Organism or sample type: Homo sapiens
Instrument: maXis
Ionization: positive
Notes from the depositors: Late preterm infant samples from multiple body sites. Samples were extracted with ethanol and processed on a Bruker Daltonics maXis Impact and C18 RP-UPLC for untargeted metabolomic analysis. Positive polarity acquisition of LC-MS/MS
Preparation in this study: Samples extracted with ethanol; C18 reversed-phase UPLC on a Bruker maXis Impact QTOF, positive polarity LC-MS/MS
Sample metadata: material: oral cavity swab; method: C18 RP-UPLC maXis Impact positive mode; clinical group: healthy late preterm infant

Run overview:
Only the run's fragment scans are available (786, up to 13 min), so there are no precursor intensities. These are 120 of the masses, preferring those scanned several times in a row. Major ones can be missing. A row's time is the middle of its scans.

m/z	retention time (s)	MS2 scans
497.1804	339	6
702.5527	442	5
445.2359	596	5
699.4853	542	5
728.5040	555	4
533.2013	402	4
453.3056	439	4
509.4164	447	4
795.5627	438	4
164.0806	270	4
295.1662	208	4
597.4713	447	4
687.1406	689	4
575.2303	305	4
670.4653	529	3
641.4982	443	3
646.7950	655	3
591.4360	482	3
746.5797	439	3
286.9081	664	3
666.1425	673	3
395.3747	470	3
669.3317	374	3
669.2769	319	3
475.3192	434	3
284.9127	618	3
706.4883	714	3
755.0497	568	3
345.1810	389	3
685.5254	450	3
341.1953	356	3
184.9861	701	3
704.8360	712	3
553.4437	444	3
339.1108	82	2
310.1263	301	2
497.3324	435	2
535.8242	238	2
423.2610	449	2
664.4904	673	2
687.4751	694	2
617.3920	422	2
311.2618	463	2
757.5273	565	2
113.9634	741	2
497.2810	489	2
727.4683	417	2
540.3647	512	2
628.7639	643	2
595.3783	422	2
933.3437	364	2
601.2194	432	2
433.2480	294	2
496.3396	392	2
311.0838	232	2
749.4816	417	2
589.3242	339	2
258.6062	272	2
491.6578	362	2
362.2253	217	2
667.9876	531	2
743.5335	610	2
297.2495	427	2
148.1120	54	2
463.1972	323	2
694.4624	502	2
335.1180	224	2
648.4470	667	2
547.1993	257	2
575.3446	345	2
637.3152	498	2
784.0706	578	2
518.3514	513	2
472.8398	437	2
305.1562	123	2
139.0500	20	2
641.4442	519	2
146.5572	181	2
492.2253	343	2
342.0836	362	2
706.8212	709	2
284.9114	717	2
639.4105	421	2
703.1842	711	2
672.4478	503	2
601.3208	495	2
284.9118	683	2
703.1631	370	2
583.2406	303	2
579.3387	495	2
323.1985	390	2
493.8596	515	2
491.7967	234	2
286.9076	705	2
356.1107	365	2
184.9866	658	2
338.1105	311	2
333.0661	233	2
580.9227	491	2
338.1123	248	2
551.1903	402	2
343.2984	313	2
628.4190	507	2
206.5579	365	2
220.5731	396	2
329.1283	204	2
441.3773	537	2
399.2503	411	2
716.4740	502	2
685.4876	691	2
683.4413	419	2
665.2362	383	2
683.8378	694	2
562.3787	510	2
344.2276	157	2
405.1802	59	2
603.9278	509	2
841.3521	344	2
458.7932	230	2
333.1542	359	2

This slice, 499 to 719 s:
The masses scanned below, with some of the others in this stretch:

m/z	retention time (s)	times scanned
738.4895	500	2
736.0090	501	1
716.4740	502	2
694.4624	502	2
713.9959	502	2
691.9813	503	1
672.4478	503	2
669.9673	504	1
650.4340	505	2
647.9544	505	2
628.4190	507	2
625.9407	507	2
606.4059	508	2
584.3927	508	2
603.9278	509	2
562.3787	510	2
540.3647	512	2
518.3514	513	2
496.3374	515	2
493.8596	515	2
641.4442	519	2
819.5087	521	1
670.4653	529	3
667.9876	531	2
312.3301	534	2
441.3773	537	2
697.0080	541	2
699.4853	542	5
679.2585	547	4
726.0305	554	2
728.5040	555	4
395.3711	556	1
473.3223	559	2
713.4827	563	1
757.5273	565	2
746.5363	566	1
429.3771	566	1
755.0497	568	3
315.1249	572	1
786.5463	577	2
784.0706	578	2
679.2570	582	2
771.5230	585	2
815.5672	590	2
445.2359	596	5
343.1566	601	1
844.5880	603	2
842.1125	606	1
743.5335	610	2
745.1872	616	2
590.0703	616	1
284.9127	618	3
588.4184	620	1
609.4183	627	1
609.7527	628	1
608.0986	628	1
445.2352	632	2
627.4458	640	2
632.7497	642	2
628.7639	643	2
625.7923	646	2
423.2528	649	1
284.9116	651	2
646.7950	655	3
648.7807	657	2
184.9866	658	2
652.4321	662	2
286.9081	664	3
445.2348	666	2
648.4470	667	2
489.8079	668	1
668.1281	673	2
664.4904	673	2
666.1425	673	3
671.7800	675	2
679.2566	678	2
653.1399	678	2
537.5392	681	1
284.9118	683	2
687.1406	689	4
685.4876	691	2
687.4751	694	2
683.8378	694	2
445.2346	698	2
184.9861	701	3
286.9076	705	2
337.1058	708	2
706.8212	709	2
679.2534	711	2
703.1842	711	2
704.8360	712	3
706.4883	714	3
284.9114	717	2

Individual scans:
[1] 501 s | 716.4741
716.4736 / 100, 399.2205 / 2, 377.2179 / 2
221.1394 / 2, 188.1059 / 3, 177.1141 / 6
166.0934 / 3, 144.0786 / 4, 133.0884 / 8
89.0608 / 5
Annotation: Small ions: 89.0608 C4H9O2+. Possible markers: 89.0608 (polyethylene glycol unit). No confident formula. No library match.

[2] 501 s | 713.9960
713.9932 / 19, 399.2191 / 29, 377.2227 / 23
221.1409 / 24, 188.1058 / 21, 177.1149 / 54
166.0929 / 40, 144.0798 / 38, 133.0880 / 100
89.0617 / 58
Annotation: Small ions: 89.0617 C4H9O2+. Possible markers: 89.0617 (polyethylene glycol unit). No confident formula. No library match.

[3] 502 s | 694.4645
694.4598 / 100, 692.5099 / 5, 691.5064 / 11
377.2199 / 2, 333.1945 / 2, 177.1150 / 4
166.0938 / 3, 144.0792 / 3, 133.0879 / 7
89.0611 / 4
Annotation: Small ions: 89.0611 C4H9O2+. Possible markers: 89.0611 (polyethylene glycol unit). No confident formula. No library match.

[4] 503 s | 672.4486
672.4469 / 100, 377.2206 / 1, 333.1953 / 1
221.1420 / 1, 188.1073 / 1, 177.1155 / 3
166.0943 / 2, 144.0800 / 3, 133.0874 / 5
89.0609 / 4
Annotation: Small ions: 89.0609 C4H9O2+. Possible markers: 89.0609 (polyethylene glycol unit). No confident formula. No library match.

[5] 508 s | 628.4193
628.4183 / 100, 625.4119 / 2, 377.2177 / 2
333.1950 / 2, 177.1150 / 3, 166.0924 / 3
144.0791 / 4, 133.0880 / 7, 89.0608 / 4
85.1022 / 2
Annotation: Small ions: 89.0608 C4H9O2+, 85.1022 C6H13+. Possible markers: 89.0608 (polyethylene glycol unit). No confident formula. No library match.

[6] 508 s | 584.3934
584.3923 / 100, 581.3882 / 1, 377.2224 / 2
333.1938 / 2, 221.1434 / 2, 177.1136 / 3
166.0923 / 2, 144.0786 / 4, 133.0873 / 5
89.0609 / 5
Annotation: Small ions: 89.0609 C4H9O2+. Possible markers: 89.0609 (polyethylene glycol unit). No confident formula. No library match.

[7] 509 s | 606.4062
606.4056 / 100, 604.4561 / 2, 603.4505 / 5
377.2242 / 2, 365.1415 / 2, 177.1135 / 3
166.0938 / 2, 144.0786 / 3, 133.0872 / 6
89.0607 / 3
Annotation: Small ions: 89.0607 C4H9O2+. Possible markers: 89.0607 (polyethylene glycol unit). No confident formula. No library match.

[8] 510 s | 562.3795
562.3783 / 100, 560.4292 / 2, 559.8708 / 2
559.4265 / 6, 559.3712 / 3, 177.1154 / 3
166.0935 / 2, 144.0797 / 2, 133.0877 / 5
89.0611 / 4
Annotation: Small ions: 89.0611 C4H9O2+. Possible markers: 89.0611 (polyethylene glycol unit). No confident formula. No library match.

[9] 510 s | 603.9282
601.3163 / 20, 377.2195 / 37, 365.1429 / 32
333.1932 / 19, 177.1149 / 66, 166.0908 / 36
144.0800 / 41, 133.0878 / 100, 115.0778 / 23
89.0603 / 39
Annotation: Small ions: 89.0603 C4H9O2+. Possible markers: 89.0603 (polyethylene glycol unit). No confident formula. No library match.

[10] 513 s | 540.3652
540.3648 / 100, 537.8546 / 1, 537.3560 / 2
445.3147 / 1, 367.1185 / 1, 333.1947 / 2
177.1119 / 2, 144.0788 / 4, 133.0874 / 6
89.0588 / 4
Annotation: Small ions: 89.0588 C4H9O2+. Possible markers: 89.0588 (polyethylene glycol unit). Tentative formulas, best first: C26H55NO8P+, score 0.20. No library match.

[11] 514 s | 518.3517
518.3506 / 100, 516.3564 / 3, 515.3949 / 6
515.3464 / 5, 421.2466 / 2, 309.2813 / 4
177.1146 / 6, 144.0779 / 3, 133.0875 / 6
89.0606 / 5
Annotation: Small ions: 89.0606 C4H9O2+. Possible markers: 89.0606 (polyethylene glycol unit). No confident formula. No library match.

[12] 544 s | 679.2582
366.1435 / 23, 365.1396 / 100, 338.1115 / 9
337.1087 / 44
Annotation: Tentative formulas, best first: C33H43O15+, score 0.44; C40H39O10+, score 0.08. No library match.

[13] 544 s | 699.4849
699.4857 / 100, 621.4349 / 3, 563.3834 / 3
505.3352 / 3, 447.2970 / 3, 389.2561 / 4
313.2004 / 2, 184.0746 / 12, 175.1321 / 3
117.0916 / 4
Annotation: Losses from the precursor: C6H6 to 621.4349. No confident formula. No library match.

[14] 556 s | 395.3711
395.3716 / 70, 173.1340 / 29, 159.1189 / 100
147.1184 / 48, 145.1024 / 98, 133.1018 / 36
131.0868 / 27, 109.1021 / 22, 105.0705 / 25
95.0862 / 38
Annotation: Tentative composition C29H47+. Estimated probability 0.88. Class: Steroids and steroid derivatives.
Assigned peaks: 395.3716: C29H47+ precursor; 173.1340: C13H17+; 159.1189: C12H15+; 147.1184: C11H15+; 145.1024: C11H13+; 133.1018: C10H13+; 131.0868: C10H11+; 109.1021: C8H13+; 105.0705: C8H9+; 95.0862: C7H11+
Chance of each structure: Ikshusterol, CCC(CCC(C)C1CCC2C3C(O)C=C4CC(O)CCC4(C)C3CCC12C)C(C)C as [M+H-2H2O]+, p=0.19; Stigmast-4-ene-3,6-diol, CCC(CCC(C)C1CCC2C3CC(O)C4=CC(O)CCC4(C)C3CCC12C)C(C)C as [M+H-2H2O]+, p=0.04; CCC(CCC(C)C1CCC2C3C=CC4=CC=CCC4(C)C3CCC12C)C(C)C as [M+H]+, p=0.04; none of these, p=0.73

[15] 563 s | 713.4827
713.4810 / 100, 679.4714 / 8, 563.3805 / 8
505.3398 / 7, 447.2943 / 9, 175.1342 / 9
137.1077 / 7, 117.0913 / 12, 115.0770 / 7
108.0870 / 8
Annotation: No confident formula. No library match.

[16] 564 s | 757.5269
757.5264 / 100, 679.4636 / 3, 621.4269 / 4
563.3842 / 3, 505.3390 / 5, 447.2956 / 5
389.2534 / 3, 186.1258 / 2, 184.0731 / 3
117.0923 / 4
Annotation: Tentative composition C42H75N2NaO6P+. This ion alone may not settle the call. Estimated probability 0.88.
Assigned peaks: 757.5264: C42H75N2NaO6P+ precursor; 117.0923: C6H13O2+

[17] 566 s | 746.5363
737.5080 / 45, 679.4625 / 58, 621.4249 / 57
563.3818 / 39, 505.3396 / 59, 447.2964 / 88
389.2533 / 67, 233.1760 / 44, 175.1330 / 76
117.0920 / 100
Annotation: Tentative formulas, best first: C40H76NO11+, score 0.09. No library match.

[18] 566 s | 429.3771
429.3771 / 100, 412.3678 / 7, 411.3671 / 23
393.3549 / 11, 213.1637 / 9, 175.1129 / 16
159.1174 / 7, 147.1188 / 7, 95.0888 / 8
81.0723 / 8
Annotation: C29H49O2+; most likely C29H48O2 as [M+H]+. No structure assigned. Estimated probability 0.83. Class: Steroids and steroid derivatives. This scan alone may not settle the call.
Assigned peaks: 429.3771: C29H49O2+ precursor; 411.3671: C29H47O+ (loss of H2O); 393.3549: C29H45+ (loss of 2 H2O); 213.1637: C16H21+; 175.1129: C12H15O+; 159.1174: C12H15+; 147.1188: C11H15+
Chance of each structure for C29H48O2 [M+H]+: CCC(CCC(C)C1CCC2C3C(=O)C=C4CC(O)CCC4(C)C3CCC12C)C(C)C, p=0.27; CCC(CCC(C)C1CCC2C3C(C=O)=C4CC(O)CCC4(C)C3CCC12C)C(C)C, p=0.08; Stigmastane-3,6-dione, CCC(CCC(C)C1CCC2C3CC(=O)C4CC(=O)CCC4(C)C3CCC12C)C(C)C, p=0.04; CCC(CCC(C)C1CCC2C3C(=O)C(=O)C4CCCCC4(C)C3CCC12C)C(C)C, p=0.03; none of these, p=0.58

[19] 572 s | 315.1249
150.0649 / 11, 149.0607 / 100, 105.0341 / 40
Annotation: [M+H]+ of C18H18O5; probably Diethylene glycol dibenzoate, O=C(OCCOCCOC(=O)c1ccccc1)c1ccccc1 or a near isomer. Estimated probability 0.89.
Assigned peaks: 149.0607: C9H9O2+ (loss of C9H10O3); 105.0341: C7H5O+
Chance of each structure for C18H18O5 [M+H]+: Diethylene glycol dibenzoate, O=C(OCCOCCOC(=O)c1ccccc1)c1ccccc1, p=0.45; none of these, p=0.55

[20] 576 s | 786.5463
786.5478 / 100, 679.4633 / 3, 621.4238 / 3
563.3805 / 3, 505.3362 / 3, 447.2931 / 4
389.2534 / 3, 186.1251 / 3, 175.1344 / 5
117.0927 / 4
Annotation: Likely the lipid PC O-36:6 (C44H78NO7P, [M+Na]+). This ion alone may not settle the call. Estimated probability 0.73.
Assigned peaks: 786.5478: C44H78NNaO7P+ precursor; 186.1251: C11H17NNa+; 175.1344: C9H19O3+; 117.0927: C6H13O2+

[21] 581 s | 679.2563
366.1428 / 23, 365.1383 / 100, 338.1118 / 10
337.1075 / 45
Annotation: Tentative formulas, best first: C31H44NaO15+, score 0.09. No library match.

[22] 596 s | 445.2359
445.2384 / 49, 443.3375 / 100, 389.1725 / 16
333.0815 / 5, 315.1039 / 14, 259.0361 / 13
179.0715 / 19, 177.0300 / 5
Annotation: Tentative composition C20H39NaO7P+. This scan alone may not settle the call.

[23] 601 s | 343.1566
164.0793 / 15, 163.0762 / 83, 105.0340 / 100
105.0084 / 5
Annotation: [M+H]+ of C20H22O5; best candidate, uncertain: Di(propylene glycol) dibenzoate, CC(COCC(C)OC(=O)c1ccccc1)OC(=O)c1ccccc1. Estimated probability 0.61. Class: Benzene and substituted derivatives.
Assigned peaks: 163.0762: C10H11O2+ (loss of C10H12O3); 105.0340: C7H5O+
Chance of each structure for C20H22O5 [M+H]+: Di(propylene glycol) dibenzoate, CC(COCC(C)OC(=O)c1ccccc1)OC(=O)c1ccccc1, p=0.61; 2-(2-benzoyloxypropoxy)propyl benzoate, CC(COC(=O)c1ccccc1)OCC(C)OC(=O)c1ccccc1, p=0.11; 3-(3-benzoyloxypropoxy)propyl benzoate, O=C(OCCCOCCCOC(=O)c1ccccc1)c1ccccc1, p=0.10; 2-(1-benzoyloxypropan-2-yloxy)propyl benzoate, CC(COC(=O)c1ccccc1)OC(C)COC(=O)c1ccccc1, p=0.09; none of these, p=0.09

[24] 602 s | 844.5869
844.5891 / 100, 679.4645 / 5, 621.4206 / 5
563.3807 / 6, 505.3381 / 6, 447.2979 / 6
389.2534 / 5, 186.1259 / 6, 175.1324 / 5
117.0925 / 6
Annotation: No confident formula. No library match.

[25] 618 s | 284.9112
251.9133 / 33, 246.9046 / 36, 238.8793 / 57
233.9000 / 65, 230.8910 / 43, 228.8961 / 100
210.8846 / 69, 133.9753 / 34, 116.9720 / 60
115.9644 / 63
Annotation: Likely inorganic or metal-containing ion. Estimated probability 0.80.

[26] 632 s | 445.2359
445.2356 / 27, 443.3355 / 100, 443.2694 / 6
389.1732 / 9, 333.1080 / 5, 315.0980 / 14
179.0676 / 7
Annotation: Tentative composition C20H39NaO7P+. This scan alone may not settle the call. Much of the strong signal is not assigned to this ion.

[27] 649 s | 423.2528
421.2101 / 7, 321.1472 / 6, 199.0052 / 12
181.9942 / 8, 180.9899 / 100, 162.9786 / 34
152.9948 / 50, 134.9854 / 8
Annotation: [M+H]+ of C20H39O7P; best candidate, uncertain: dibutyl 2-dibutoxyphosphorylbutanedioate, CCCCOC(=O)CC(C(=O)OCCCC)P(=O)(OCCCC)OCCCC. This scan alone may not settle the call. Estimated probability 0.55.
Assigned peaks: 321.1472: C14H26O6P+ (loss of C6H14O); 180.9899: C4H6O6P+; 162.9786: C4H4O5P+; 152.9948: C3H6O5P+; 134.9854: C3H4O4P+
Chance of each structure for C20H39O7P [M+H]+: dibutyl 2-dibutoxyphosphorylbutanedioate, CCCCOC(=O)CC(C(=O)OCCCC)P(=O)(OCCCC)OCCCC, p=0.55; none of these, p=0.45

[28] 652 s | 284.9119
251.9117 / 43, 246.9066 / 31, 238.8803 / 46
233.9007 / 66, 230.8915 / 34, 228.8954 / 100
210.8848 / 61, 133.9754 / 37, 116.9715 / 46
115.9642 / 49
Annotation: Likely inorganic or metal-containing ion. Estimated probability 0.80.

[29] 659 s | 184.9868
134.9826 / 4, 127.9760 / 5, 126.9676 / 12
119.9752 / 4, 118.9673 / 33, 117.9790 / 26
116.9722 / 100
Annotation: Likely inorganic or metal-containing ion. Estimated probability 0.80.

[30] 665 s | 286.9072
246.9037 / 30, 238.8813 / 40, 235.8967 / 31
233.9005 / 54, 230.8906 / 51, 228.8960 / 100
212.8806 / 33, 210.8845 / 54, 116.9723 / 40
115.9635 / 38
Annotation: Likely inorganic or metal-containing ion. Estimated probability 0.80.

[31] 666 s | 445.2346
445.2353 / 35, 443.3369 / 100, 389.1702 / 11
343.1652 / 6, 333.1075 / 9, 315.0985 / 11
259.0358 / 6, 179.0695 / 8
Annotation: Tentative composition C20H39NaO7P+. Much of the strong signal is not assigned to this ion.

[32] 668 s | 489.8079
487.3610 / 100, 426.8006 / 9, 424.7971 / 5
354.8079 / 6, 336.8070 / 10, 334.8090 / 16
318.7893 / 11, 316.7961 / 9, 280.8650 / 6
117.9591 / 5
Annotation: Likely inorganic or metal-containing ion. Estimated probability 0.80.

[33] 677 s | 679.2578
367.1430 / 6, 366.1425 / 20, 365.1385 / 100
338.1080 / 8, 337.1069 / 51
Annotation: Tentative formulas, best first: C33H43O15+, score 0.37; C31H44NaO15+, score 0.13. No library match.

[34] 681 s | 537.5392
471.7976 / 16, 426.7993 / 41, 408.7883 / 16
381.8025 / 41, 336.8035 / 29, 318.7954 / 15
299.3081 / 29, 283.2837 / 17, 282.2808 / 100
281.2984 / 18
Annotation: [M+H]+ of C34H68N2O2; a weak lead is N-[2-(hexadecanoylamino)ethyl]hexadecanamide, CCCCCCCCCCCCCCCC(=O)NCCNC(=O)CCCCCCCCCCCCCCC or something close to it. Much of the strong signal is not assigned to this ion.

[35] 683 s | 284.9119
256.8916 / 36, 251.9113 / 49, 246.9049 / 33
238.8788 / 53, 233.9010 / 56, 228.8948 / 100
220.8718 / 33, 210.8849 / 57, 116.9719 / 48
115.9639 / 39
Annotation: Likely inorganic or metal-containing ion. Estimated probability 0.80.

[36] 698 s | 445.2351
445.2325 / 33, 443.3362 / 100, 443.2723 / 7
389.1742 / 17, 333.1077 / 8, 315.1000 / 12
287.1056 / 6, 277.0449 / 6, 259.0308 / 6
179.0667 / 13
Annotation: Tentative composition C20H39NaO7P+.

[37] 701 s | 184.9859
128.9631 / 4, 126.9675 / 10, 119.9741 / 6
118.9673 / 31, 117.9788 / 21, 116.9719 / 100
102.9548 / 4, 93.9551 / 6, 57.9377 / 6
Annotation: Likely inorganic or metal-containing ion. Estimated probability 0.80.

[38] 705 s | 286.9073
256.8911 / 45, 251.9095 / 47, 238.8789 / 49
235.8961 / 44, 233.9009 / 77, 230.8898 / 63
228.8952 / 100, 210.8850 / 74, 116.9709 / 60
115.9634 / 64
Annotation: Likely inorganic or metal-containing ion. Estimated probability 0.80.

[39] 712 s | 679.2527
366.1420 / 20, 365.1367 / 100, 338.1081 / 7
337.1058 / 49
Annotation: Tentative formulas, best first: C40H39O10+, score 0.16. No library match.

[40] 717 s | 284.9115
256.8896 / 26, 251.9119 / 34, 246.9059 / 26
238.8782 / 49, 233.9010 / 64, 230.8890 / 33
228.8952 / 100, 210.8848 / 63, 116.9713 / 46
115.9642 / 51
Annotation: Likely inorganic or metal-containing ion. Estimated probability 0.80.

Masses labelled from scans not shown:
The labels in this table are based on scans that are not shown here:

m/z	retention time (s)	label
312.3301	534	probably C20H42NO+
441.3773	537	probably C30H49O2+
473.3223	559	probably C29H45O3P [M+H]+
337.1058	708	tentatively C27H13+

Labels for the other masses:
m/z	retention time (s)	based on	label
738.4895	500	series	likely an ethoxylated polymer, in a series 44.026 Da apart in neutral mass
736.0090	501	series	likely an ethoxylated polymer, in a series 44.026 Da apart in neutral mass
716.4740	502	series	likely an ethoxylated polymer, in a series 44.026 Da apart in neutral mass
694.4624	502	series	likely an ethoxylated polymer, in a series 44.026 Da apart in neutral mass
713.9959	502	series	likely an ethoxylated polymer, in a series 44.026 Da apart in neutral mass
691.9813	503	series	likely an ethoxylated polymer, in a series 44.026 Da apart in neutral mass
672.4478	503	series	likely an ethoxylated polymer, in a series 44.026 Da apart in neutral mass
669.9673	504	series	likely an ethoxylated polymer, in a series 44.026 Da apart in neutral mass
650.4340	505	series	likely an ethoxylated polymer, in a series 44.026 Da apart in neutral mass
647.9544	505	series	likely an ethoxylated polymer, in a series 44.026 Da apart in neutral mass
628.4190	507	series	likely an ethoxylated polymer, in a series 44.026 Da apart in neutral mass
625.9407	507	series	likely an ethoxylated polymer, in a series 44.026 Da apart in neutral mass
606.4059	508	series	likely an ethoxylated polymer, in a series 44.026 Da apart in neutral mass
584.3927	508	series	likely an ethoxylated polymer, in a series 44.026 Da apart in neutral mass
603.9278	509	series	likely an ethoxylated polymer, in a series 44.026 Da apart in neutral mass
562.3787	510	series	likely an ethoxylated polymer, in a series 44.026 Da apart in neutral mass
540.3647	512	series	likely an ethoxylated polymer, in a series 44.026 Da apart in neutral mass
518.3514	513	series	likely an ethoxylated polymer, in a series 44.026 Da apart in neutral mass
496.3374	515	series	likely an ethoxylated polymer, in a series 44.026 Da apart in neutral mass
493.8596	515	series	likely an ethoxylated polymer, in a series 44.026 Da apart in neutral mass
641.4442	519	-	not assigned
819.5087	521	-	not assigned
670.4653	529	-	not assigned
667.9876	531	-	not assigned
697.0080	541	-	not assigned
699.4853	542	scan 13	not assigned
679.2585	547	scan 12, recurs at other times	not assigned (perhaps background, or a peak's tail)
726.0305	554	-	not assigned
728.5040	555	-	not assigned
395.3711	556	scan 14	tentatively C29H47+
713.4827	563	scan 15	not assigned
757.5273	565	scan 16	tentatively C42H75N2NaO6P+
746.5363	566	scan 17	not assigned
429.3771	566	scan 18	probably C29H48O2 [M+H]+
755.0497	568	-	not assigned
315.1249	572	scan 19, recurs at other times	likely Diethylene glycol dibenzoate or an isomer, C18H18O5 [M+H]+, usually a lab contaminant (perhaps background, or a peak's tail)
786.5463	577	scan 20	likely PC O-36:6, C44H78NO7P [M+Na]+
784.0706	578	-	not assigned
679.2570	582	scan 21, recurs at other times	not assigned (perhaps background, or a peak's tail)
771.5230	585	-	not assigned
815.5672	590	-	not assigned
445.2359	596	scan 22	tentatively C20H39NaO7P+
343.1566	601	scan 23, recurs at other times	tentatively Di(propylene glycol) dibenzoate, C20H22O5 [M+H]+, usually a lab contaminant (perhaps background, or a peak's tail)
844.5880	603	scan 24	not assigned
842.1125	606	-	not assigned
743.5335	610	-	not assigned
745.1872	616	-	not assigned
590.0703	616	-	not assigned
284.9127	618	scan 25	probably an inorganic or metal-containing ion
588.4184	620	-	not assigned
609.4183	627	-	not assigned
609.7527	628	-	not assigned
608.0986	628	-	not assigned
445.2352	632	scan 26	tentatively C20H39NaO7P+ (the spectrum may be mixed)
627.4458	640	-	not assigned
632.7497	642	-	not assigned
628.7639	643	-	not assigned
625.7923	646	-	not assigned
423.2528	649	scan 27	tentatively dibutyl 2-dibutoxyphosphorylbutanedioate, C20H39O7P [M+H]+, usually a lab contaminant
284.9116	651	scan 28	probably an inorganic or metal-containing ion
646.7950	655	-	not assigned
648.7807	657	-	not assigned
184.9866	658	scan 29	probably an inorganic or metal-containing ion
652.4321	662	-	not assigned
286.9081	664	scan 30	probably an inorganic or metal-containing ion
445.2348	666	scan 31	tentatively C20H39NaO7P+ (the spectrum may be mixed)
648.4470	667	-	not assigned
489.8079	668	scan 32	probably an inorganic or metal-containing ion
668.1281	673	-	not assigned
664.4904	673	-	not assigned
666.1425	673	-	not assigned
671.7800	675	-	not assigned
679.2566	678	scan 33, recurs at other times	not assigned (perhaps background, or a peak's tail)
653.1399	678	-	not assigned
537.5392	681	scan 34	tentatively N-[2-(hexadecanoylamino)ethyl]hexadecanamide or an isomer, C34H68N2O2 [M+H]+ (the spectrum may be mixed), usually a lab contaminant
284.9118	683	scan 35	probably an inorganic or metal-containing ion
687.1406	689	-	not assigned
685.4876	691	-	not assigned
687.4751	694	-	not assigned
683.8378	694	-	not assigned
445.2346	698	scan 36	tentatively C20H39NaO7P+
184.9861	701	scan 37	probably an inorganic or metal-containing ion
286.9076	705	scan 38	probably an inorganic or metal-containing ion
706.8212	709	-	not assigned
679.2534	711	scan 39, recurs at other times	not assigned (perhaps background, or a peak's tail)
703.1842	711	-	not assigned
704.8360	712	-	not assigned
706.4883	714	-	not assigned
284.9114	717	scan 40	probably an inorganic or metal-containing ion